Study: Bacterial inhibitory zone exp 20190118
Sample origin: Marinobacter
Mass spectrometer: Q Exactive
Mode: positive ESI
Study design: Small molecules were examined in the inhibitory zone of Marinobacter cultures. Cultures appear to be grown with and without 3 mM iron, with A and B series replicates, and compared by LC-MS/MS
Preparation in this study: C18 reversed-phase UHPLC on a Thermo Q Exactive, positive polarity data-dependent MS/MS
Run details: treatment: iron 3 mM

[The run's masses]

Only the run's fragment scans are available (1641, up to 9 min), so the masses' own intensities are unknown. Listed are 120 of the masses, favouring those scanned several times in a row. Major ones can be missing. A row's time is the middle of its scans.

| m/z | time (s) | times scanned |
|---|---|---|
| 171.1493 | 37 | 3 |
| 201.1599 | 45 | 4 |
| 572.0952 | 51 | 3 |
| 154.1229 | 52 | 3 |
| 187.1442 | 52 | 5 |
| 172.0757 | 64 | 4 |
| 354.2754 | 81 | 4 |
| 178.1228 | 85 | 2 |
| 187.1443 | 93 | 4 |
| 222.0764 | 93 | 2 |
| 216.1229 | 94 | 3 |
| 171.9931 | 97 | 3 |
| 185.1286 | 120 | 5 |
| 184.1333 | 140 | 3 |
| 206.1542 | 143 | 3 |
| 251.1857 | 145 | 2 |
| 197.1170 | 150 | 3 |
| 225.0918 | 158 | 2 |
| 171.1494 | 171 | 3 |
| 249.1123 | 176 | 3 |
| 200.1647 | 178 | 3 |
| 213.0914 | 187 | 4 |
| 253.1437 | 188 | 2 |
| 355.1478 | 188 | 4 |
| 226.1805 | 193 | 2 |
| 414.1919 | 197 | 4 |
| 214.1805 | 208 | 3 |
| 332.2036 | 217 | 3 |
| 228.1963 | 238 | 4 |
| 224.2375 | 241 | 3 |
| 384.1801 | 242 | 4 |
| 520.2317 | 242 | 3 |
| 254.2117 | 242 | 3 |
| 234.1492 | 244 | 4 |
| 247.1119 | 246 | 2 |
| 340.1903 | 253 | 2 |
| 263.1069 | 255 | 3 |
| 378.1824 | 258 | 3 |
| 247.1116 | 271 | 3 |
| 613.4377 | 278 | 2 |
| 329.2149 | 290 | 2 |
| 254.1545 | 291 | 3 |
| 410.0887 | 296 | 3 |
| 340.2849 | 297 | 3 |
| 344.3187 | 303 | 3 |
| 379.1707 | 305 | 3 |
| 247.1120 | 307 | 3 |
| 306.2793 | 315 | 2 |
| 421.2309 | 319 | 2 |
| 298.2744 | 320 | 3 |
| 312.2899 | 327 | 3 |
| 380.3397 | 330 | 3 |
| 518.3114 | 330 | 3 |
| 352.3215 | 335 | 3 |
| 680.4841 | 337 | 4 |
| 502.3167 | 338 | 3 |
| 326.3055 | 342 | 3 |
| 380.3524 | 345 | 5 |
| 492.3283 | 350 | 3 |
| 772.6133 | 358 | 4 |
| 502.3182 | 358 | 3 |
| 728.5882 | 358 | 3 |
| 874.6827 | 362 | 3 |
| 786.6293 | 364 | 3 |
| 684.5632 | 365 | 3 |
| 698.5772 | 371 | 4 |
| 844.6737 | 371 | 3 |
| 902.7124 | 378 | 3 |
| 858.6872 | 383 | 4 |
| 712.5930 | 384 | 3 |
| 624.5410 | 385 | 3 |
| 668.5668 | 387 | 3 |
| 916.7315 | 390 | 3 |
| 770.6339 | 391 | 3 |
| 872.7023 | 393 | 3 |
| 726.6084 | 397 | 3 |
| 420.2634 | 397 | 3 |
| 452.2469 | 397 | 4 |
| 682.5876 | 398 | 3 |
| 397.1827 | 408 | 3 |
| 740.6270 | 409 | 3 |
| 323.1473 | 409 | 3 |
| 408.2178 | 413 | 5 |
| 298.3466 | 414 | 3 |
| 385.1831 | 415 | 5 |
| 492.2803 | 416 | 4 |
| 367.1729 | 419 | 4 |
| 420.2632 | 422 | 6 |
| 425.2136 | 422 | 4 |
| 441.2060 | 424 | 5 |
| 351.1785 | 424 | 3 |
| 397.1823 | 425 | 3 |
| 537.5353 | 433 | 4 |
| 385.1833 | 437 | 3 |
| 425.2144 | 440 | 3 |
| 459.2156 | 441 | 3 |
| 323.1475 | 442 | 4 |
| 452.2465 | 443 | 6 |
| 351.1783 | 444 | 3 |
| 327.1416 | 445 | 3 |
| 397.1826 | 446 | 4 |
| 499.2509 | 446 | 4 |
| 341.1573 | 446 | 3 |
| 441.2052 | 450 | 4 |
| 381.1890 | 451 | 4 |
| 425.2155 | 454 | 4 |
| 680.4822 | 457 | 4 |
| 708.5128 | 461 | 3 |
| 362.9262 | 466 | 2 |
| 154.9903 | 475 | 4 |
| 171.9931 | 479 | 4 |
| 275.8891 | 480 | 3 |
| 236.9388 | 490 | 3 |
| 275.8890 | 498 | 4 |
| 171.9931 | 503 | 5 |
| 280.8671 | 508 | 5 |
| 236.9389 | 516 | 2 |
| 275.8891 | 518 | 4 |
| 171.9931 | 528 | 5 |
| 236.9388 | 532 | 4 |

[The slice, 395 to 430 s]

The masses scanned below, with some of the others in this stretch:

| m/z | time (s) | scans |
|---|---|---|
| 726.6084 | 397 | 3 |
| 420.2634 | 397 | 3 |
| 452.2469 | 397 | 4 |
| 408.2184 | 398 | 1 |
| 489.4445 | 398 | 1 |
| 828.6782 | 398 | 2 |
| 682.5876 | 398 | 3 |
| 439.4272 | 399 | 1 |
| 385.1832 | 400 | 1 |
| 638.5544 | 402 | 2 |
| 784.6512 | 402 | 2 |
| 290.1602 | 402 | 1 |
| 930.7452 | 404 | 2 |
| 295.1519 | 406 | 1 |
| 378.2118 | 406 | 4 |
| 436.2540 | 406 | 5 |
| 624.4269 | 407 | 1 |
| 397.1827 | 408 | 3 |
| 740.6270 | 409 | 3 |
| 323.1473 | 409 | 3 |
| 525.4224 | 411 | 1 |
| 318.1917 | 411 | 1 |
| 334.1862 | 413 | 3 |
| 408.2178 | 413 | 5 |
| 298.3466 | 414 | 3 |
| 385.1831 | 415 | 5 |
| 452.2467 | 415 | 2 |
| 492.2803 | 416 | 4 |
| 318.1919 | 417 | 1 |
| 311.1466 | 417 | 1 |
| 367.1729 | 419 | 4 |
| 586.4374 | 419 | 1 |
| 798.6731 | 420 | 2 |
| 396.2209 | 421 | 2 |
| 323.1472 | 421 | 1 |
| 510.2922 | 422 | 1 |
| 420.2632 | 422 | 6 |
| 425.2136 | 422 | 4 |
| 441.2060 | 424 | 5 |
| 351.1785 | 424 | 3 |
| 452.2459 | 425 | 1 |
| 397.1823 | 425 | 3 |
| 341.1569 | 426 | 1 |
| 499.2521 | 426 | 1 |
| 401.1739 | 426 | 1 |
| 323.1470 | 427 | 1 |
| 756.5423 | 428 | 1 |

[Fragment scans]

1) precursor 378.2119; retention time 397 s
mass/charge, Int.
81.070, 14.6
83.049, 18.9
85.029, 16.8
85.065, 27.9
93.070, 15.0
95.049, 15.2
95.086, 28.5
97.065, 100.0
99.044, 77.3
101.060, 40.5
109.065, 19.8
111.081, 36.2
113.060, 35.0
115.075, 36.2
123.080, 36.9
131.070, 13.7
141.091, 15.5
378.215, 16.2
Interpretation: Ion formula C17H32NO8+; adduct and structure open. Estimated probability 0.95.
Structure candidates for C17H28O8 [M+NH4]+, most likely first:
  C(OCC(COCC1CO1)(COCC1CO1)COCC1CO1)C1CO1 (25%)
  other (75%)
Peak assignments:
  81.070: C6H9+
  83.049: C5H7O+
  85.029: C4H5O2+
  85.065: C5H9O+
  93.070: C7H9+
  95.049: C6H7O+
  95.086: C7H11+
  97.065: C6H9O+
  99.044: C5H7O2+
  101.060: C5H9O2+
  109.065: C7H9O+
  111.081: C7H11O+
  113.060: C6H9O2+
  115.075: C6H11O2+
  131.070: C6H11O3+
  141.091: C8H13O2+
  378.215: C17H32NO8+ precursor

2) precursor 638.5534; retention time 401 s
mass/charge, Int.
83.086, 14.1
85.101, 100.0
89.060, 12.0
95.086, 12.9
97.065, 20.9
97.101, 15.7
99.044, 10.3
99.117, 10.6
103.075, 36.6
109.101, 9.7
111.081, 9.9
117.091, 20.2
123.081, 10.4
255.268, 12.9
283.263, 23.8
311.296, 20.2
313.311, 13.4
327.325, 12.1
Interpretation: Candidate ion formulas, none certain: C42H72NO3+ 0.28. Low-mass fragments fit 117.091 C6H13O2+, 111.081 C7H11O+, 109.101 C8H13+, 103.075 C5H11O2+, 99.117 C7H15+, 99.044 C5H7O2+, 97.101 C7H13+, 97.065 C6H9O+, 95.086 C7H11+, 89.060 C4H9O2+, 85.101 C6H13+, 83.086 C6H11+.

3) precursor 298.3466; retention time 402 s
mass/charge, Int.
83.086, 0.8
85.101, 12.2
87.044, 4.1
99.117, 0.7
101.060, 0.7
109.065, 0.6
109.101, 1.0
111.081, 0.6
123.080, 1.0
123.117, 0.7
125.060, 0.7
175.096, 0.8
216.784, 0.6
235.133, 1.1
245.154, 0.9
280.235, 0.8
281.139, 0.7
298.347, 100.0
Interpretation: Ion formula C20H44N+; adduct and structure open. Estimated probability 0.93.
Peak assignments:
  83.086: C6H11+
  85.101: C6H13+
  99.117: C7H15+
  298.347: C20H44N+ precursor

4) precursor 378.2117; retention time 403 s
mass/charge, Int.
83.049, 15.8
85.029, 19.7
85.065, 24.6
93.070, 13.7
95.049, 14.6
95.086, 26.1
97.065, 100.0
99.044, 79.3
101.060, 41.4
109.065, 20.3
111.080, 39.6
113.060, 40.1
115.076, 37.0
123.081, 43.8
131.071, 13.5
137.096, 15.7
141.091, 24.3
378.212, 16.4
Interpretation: Ion formula C17H32NO8+; adduct and structure open. Estimated probability 0.95.
Structure candidates for C17H28O8 [M+NH4]+, most likely first:
  C(OCC(COCC1CO1)(COCC1CO1)COCC1CO1)C1CO1 (25%)
  other (75%)
Peak assignments:
  83.049: C5H7O+
  85.029: C4H5O2+
  85.065: C5H9O+
  93.070: C7H9+
  95.049: C6H7O+
  95.086: C7H11+
  97.065: C6H9O+
  99.044: C5H7O2+
  101.060: C5H9O2+
  109.065: C7H9O+
  111.080: C7H11O+
  113.060: C6H9O2+
  115.076: C6H11O2+
  131.071: C6H11O3+
  137.096: C9H13O+
  141.091: C8H13O2+
  378.212: C17H32NO8+ precursor

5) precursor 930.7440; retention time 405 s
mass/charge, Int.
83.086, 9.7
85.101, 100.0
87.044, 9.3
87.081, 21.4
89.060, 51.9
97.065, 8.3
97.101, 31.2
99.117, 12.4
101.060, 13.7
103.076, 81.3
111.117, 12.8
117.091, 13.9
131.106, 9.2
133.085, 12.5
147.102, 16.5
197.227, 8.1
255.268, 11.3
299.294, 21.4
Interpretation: Low-mass fragments fit 147.102 C7H15O3+, 117.091 C6H13O2+, 111.117 C8H15+, 103.076 C5H11O2+, 101.060 C5H9O2+, 99.117 C7H15+, 97.101 C7H13+, 97.065 C6H9O+, 89.060 C4H9O2+, 87.081 C5H11O+, 87.044 C4H7O2+, 85.101 C6H13+, 83.086 C6H11+. Commonly read as 89.060 (polyethylene glycol unit), though other structures fit.

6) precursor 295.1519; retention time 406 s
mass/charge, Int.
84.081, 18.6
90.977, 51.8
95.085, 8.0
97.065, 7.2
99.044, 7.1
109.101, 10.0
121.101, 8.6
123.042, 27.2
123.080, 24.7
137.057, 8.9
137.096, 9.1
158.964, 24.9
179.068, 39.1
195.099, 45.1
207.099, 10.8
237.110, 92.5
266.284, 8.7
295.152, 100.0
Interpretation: Low-mass fragments fit 137.096 C9H13O+, 121.101 C9H13+, 109.101 C8H13+, 99.044 C5H7O2+, 97.065 C6H9O+, 95.085 C7H11+, 84.081 C5H10N+. Commonly read as 84.081 (lysine or pipecolate immonium), though other structures fit.

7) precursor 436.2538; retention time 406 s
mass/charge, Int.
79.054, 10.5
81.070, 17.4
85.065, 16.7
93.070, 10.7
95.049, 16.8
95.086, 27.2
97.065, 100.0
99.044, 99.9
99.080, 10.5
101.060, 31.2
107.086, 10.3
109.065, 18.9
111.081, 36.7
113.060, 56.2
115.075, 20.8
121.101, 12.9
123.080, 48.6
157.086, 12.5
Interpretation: Likely formula C20H34O9 ([M+NH4]+, ion C20H38NO9+). Estimated probability 0.87.
Peak assignments:
  79.054: C6H7+
  81.070: C6H9+
  85.065: C5H9O+
  93.070: C7H9+
  95.049: C6H7O+
  95.086: C7H11+
  97.065: C6H9O+
  99.044: C5H7O2+
  99.080: C6H11O+
  101.060: C5H9O2+
  107.086: C8H11+
  109.065: C7H9O+
  111.081: C7H11O+
  113.060: C6H9O2+
  115.075: C6H11O2+
  121.101: C9H13+
  157.086: C8H13O3+

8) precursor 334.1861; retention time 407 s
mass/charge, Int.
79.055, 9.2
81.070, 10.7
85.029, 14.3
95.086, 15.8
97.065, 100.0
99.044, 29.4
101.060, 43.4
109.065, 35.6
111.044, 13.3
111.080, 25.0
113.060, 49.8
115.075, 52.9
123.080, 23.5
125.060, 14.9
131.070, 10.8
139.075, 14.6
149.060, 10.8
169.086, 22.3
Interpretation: Likely formula C15H24O7 ([M+NH4]+, ion C15H28NO7+). Estimated probability 0.93.
Peak assignments:
  79.055: C6H7+
  81.070: C6H9+
  85.029: C4H5O2+
  95.086: C7H11+
  97.065: C6H9O+
  99.044: C5H7O2+
  101.060: C5H9O2+
  109.065: C7H9O+
  111.044: C6H7O2+
  111.080: C7H11O+
  113.060: C6H9O2+
  115.075: C6H11O2+
  125.060: C7H9O2+
  131.070: C6H11O3+
  139.075: C8H11O2+
  149.060: C9H9O2+
  169.086: C9H13O3+

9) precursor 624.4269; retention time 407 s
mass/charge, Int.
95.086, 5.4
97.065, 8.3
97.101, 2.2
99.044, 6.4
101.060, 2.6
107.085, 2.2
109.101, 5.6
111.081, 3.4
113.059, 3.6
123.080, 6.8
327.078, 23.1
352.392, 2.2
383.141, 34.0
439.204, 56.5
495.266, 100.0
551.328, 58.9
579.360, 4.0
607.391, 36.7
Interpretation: Low-mass fragments fit 109.101 C8H13+, 99.044 C5H7O2+, 97.065 C6H9O+, 95.086 C7H11+.

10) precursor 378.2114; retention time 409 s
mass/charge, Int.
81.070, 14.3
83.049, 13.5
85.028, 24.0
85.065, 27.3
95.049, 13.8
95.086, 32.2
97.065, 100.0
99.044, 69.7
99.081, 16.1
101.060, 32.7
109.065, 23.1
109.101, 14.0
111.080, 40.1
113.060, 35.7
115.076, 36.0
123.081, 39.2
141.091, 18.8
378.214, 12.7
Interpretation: Ion formula C17H32NO8+; adduct and structure open. Estimated probability 0.95.
Structure candidates for C17H28O8 [M+NH4]+, most likely first:
  C(OCC(COCC1CO1)(COCC1CO1)COCC1CO1)C1CO1 (25%)
  other (75%)
Peak assignments:
  81.070: C6H9+
  83.049: C5H7O+
  85.028: C4H5O2+
  85.065: C5H9O+
  95.049: C6H7O+
  95.086: C7H11+
  97.065: C6H9O+
  99.044: C5H7O2+
  99.081: C6H11O+
  101.060: C5H9O2+
  109.065: C7H9O+
  109.101: C8H13+
  111.080: C7H11O+
  113.060: C6H9O2+
  115.076: C6H11O2+
  141.091: C8H13O2+
  378.214: C17H32NO8+ precursor

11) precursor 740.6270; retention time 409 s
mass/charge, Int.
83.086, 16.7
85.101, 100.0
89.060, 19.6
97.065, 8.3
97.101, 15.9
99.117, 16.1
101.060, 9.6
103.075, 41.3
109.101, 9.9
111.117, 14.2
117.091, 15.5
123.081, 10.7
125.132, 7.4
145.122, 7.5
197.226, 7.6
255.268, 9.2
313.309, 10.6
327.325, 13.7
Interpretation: Low-mass fragments fit 145.122 C8H17O2+, 125.132 C9H17+, 117.091 C6H13O2+, 111.117 C8H15+, 109.101 C8H13+, 103.075 C5H11O2+, 101.060 C5H9O2+, 99.117 C7H15+, 97.101 C7H13+, 97.065 C6H9O+, 89.060 C4H9O2+, 85.101 C6H13+, 83.086 C6H11+. Commonly read as 89.060 (polyethylene glycol unit), though other structures fit.

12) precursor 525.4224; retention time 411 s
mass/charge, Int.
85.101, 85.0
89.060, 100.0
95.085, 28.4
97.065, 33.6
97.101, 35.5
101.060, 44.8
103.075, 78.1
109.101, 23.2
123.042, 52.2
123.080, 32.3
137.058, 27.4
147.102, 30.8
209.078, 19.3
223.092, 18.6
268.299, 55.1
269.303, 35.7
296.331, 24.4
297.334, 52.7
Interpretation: Low-mass fragments fit 147.102 C7H15O3+, 109.101 C8H13+, 103.075 C5H11O2+, 101.060 C5H9O2+, 97.101 C7H13+, 97.065 C6H9O+, 95.085 C7H11+, 89.060 C4H9O2+, 85.101 C6H13+. Commonly read as 89.060 (polyethylene glycol unit), though other structures fit.

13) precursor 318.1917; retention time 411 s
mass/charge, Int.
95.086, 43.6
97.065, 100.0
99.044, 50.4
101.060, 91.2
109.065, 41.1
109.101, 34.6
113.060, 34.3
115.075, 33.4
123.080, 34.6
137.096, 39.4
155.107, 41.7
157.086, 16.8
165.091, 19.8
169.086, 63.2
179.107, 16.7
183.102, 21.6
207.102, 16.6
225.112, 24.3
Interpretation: Ion formula C15H28NO6+; adduct and structure open. Estimated probability 0.94.
Peak assignments:
  95.086: C7H11+
  97.065: C6H9O+
  99.044: C5H7O2+
  101.060: C5H9O2+
  109.065: C7H9O+
  109.101: C8H13+
  113.060: C6H9O2+
  115.075: C6H11O2+
  137.096: C9H13O+
  155.107: C9H15O2+
  157.086: C8H13O3+
  165.091: C10H13O2+
  169.086: C9H13O3+
  183.102: C10H15O3+
  207.102: C12H15O3+
  225.112: C12H17O4+

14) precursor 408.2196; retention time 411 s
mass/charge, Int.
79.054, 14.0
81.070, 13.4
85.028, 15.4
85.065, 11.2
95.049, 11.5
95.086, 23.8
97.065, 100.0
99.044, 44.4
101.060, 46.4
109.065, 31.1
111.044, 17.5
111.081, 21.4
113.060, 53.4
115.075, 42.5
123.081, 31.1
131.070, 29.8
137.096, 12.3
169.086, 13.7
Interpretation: Candidate ion formulas, none certain: C22H34NO4S+ 0.39. Low-mass fragments fit 137.096 C9H13O+, 131.070 C6H11O3+, 115.075 C6H11O2+, 113.060 C6H9O2+, 111.081 C7H11O+, 111.044 C6H7O2+, 109.065 C7H9O+, 101.060 C5H9O2+, 99.044 C5H7O2+, 97.065 C6H9O+, 95.086 C7H11+, 95.049 C6H7O+, 85.065 C5H9O+, 85.028 C4H5O2+, 81.070 C6H9+, 79.054 C6H7+.

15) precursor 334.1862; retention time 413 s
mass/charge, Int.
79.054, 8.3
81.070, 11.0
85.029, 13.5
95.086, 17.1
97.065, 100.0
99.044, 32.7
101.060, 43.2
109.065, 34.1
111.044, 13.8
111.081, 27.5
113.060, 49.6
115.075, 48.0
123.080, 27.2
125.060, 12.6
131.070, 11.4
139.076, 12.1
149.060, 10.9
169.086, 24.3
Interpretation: Likely formula C15H24O7 ([M+NH4]+, ion C15H28NO7+). Estimated probability 0.93.
Peak assignments:
  79.054: C6H7+
  81.070: C6H9+
  85.029: C4H5O2+
  95.086: C7H11+
  97.065: C6H9O+
  99.044: C5H7O2+
  101.060: C5H9O2+
  109.065: C7H9O+
  111.044: C6H7O2+
  111.081: C7H11O+
  113.060: C6H9O2+
  115.075: C6H11O2+
  125.060: C7H9O2+
  131.070: C6H11O3+
  139.076: C8H11O2+
  149.060: C9H9O2+
  169.086: C9H13O3+

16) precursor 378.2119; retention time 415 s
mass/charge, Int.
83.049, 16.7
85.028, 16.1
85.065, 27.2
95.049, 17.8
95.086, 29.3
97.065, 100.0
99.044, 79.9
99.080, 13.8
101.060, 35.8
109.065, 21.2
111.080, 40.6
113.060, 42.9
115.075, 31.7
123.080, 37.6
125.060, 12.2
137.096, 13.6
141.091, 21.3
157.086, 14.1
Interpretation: Ion formula C17H32NO8+; adduct and structure open. Estimated probability 0.95.
Structure candidates for C17H28O8 [M+NH4]+, most likely first:
  C(OCC(COCC1CO1)(COCC1CO1)COCC1CO1)C1CO1 (25%)
  other (75%)
Peak assignments:
  83.049: C5H7O+
  85.028: C4H5O2+
  85.065: C5H9O+
  95.049: C6H7O+
  95.086: C7H11+
  97.065: C6H9O+
  99.044: C5H7O2+
  99.080: C6H11O+
  101.060: C5H9O2+
  109.065: C7H9O+
  111.080: C7H11O+
  113.060: C6H9O2+
  115.075: C6H11O2+
  125.060: C7H9O2+
  137.096: C9H13O+
  141.091: C8H13O2+
  157.086: C8H13O3+

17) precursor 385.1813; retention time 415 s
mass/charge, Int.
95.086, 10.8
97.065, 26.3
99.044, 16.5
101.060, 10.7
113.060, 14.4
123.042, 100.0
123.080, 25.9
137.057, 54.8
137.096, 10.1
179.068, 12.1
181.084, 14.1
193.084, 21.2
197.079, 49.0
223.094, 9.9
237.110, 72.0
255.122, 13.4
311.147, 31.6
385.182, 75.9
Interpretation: Ion formula probably C17H30NaO8+. Estimated probability 0.62.
Peak assignments:
  95.086: C7H11+
  97.065: C6H9O+
  99.044: C5H7O2+
  101.060: C5H9O2+
  113.060: C6H9O2+
  123.042: C5H8NaO2+
  137.057: C6H10NaO2+
  137.096: C9H13O+
  179.068: C8H12NaO3+
  181.084: C8H14NaO3+
  193.084: C9H14NaO3+
  197.079: C8H14NaO4+
  223.094: C10H16NaO4+
  237.110: C11H18NaO4+
  255.122: C11H20NaO5+
  311.147: C14H24NaO6+ (C3H6O2 lost)
  385.182: C17H30NaO8+ precursor

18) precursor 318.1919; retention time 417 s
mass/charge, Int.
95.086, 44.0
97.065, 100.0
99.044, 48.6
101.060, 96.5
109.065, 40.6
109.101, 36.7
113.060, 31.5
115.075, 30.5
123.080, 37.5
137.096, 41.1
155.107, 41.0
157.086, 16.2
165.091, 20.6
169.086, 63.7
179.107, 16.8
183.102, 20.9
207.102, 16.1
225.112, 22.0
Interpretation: Likely formula C15H24O6 ([M+NH4]+, ion C15H28NO6+). Estimated probability 0.93.
Peak assignments:
  95.086: C7H11+
  97.065: C6H9O+
  99.044: C5H7O2+
  101.060: C5H9O2+
  109.065: C7H9O+
  109.101: C8H13+
  113.060: C6H9O2+
  115.075: C6H11O2+
  137.096: C9H13O+
  155.107: C9H15O2+
  157.086: C8H13O3+
  165.091: C10H13O2+
  169.086: C9H13O3+
  183.102: C10H15O3+
  207.102: C12H15O3+
  225.112: C12H17O4+

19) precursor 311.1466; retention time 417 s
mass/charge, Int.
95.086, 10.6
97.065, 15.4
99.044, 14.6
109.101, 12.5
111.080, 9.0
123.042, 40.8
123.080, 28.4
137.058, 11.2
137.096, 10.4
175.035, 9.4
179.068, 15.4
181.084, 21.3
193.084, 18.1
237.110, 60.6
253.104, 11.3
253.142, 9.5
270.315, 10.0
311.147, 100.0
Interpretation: Likely formula C14H24O6 ([M+Na]+, ion C14H24NaO6+). Estimated probability 0.84.
Peak assignments:
  95.086: C7H11+
  97.065: C6H9O+
  99.044: C5H7O2+
  109.101: C8H13+
  111.080: C7H11O+
  123.042: C5H8NaO2+
  137.058: C6H10NaO2+
  137.096: C9H13O+
  179.068: C8H12NaO3+
  181.084: C8H14NaO3+
  193.084: C9H14NaO3+
  237.110: C11H18NaO4+ (C3H6O2 lost)
  253.104: C11H18NaO5+ (C3H6O lost)
  253.142: C12H22NaO4+ (C2H2O2 lost)
  311.147: C14H24NaO6+ precursor

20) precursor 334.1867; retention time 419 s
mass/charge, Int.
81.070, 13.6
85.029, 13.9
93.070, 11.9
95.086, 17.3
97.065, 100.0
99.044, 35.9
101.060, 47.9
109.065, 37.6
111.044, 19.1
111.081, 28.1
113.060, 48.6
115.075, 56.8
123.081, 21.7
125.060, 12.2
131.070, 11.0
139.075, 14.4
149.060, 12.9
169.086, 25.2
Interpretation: Likely formula C15H24O7 ([M+NH4]+, ion C15H28NO7+). Estimated probability 0.93.
Peak assignments:
  81.070: C6H9+
  85.029: C4H5O2+
  93.070: C7H9+
  95.086: C7H11+
  97.065: C6H9O+
  99.044: C5H7O2+
  101.060: C5H9O2+
  109.065: C7H9O+
  111.044: C6H7O2+
  111.081: C7H11O+
  113.060: C6H9O2+
  115.075: C6H11O2+
  125.060: C7H9O2+
  131.070: C6H11O3+
  139.075: C8H11O2+
  149.060: C9H9O2+
  169.086: C9H13O3+

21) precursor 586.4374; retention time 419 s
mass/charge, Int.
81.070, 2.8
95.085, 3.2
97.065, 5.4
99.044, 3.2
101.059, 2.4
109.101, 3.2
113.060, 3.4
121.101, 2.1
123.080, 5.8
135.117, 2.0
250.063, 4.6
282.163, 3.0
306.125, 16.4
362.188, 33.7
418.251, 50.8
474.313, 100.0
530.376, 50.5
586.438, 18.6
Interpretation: Likely formula C36H60NO3P ([M+H]+, ion C36H61NO3P+). Estimated probability 0.80.
Structure candidates for C36H60NO3P [M+H]+, most likely first:
  CCCCN(CCCC)P(=O)(Oc1ccc(C(C)(C)C)cc1C(C)(C)C)Oc1ccc(C(C)(C)C)cc1C(C)(C)C (in silico) (11%)
  CC(C)(C)c1cc(C(C)(C)C)c(OP(N)(=O)Oc2c(C(C)(C)C)cc(C(C)(C)C)cc2C(C)(C)C)c(C(C)(C)C)c1 (in silico) (3%)
  other (86%)
Peak assignments:
  250.063: C12H13NO3P+
  306.125: C16H21NO3P+
  362.188: C20H29NO3P+
  418.251: C24H37NO3P+
  474.313: C28H45NO3P+
  530.376: C32H53NO3P+ (C4H8 lost)
  586.438: C36H61NO3P+ precursor

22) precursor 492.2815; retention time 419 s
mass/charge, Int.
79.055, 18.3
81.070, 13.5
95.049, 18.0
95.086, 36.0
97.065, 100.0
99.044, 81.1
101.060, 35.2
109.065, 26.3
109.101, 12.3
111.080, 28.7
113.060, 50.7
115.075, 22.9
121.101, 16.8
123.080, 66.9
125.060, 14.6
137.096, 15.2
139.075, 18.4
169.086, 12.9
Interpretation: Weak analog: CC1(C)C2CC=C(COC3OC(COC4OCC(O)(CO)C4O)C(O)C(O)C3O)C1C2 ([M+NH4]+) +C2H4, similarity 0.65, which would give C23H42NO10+. Candidate ion formulas, none certain: C23H42NO10+ 0.86; C24H46NO5S2+ 0.12. The first would be C23H38O10 as [M+NH4]+. If C23H42NO10+: assigned ions: 169.086 C9H13O3+, 139.075 C8H11O2+, 137.096 C9H13O+, 125.060 C7H9O2+, 121.101 C9H13+, 115.075 C6H11O2+, 113.060 C6H9O2+, 111.080 C7H11O+, 109.101 C8H13+, 109.065 C7H9O+, 101.060 C5H9O2+, 99.044 C5H7O2+, 97.065 C6H9O+, 95.086 C7H11+, 95.049 C6H7O+, 81.070 C6H9+, 79.055 C6H7+.

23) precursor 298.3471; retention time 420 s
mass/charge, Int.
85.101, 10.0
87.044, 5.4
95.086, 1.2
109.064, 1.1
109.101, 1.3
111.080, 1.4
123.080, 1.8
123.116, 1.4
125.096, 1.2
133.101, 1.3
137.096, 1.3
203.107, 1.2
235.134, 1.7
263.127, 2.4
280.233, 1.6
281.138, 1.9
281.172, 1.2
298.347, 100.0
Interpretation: Ion formula C20H44N+; adduct and structure open.

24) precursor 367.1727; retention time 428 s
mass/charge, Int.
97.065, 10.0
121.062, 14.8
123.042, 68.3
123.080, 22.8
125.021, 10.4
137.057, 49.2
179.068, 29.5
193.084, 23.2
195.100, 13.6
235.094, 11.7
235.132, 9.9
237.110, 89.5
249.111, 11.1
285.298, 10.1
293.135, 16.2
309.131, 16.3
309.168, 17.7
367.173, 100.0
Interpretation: Likely formula C17H28O7 ([M+Na]+, ion C17H28NaO7+). Estimated probability 0.83.
Peak assignments:
  97.065: C6H9O+
  121.062: C6H10NaO+
  123.042: C5H8NaO2+
  125.021: C4H6NaO3+
  137.057: C6H10NaO2+
  179.068: C8H12NaO3+
  193.084: C9H14NaO3+
  195.100: C9H16NaO3+
  235.094: C11H16NaO4+
  235.132: C12H20NaO3+
  237.110: C11H18NaO4+
  249.111: C12H18NaO4+
  293.135: C14H22NaO5+ (C3H6O2 lost)
  309.131: C14H22NaO6+ (C3H6O lost)
  309.168: C15H26NaO5+ (C2H2O2 lost)
  367.173: C17H28NaO7+ precursor

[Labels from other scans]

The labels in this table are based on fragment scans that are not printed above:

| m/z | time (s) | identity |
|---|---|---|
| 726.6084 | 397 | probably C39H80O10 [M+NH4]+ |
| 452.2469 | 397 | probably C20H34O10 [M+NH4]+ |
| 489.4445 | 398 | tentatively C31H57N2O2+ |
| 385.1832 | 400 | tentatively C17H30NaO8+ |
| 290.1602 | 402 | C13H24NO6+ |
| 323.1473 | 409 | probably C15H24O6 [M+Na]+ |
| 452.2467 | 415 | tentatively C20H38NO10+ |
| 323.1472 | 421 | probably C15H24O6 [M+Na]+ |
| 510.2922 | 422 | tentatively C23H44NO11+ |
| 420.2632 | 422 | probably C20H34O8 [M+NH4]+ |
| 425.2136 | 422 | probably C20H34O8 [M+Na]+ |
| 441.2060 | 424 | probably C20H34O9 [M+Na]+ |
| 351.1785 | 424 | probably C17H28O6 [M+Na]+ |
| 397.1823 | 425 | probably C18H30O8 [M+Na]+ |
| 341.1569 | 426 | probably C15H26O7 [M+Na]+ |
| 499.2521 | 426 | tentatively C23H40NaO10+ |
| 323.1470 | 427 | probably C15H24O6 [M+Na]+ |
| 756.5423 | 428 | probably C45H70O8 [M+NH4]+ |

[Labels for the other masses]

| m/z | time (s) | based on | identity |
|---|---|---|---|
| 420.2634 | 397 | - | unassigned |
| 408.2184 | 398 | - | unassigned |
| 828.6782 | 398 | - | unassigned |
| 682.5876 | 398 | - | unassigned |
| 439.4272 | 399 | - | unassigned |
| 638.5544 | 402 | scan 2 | unassigned |
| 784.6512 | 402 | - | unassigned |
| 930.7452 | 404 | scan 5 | unassigned |
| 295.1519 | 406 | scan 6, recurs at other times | unassigned (perhaps background, or a peak's tail) |
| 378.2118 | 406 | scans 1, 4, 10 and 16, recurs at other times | C17H32NO8+ (perhaps background, or a peak's tail) |
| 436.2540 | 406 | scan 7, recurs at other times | probably C20H34O9 [M+NH4]+ (perhaps background, or a peak's tail) |
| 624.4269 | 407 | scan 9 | unassigned |
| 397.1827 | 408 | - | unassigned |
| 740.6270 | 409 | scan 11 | unassigned |
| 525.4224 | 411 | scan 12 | unassigned |
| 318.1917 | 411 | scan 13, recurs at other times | C15H28NO6+ (perhaps background, or a peak's tail) |
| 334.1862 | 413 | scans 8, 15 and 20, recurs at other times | probably C15H24O7 [M+NH4]+ (perhaps background, or a peak's tail) |
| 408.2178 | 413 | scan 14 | unassigned |
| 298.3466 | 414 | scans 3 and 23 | C20H44N+ |
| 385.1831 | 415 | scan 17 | tentatively C17H30NaO8+ |
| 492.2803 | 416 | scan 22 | unassigned |
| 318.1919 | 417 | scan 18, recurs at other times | probably C15H24O6 [M+NH4]+ (perhaps background, or a peak's tail) |
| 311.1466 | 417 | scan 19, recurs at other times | probably C14H24O6 [M+Na]+ (perhaps background, or a peak's tail) |
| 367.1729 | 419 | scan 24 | probably C17H28O7 [M+Na]+ |
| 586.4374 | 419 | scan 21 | probably C36H60NO3P [M+H]+ |
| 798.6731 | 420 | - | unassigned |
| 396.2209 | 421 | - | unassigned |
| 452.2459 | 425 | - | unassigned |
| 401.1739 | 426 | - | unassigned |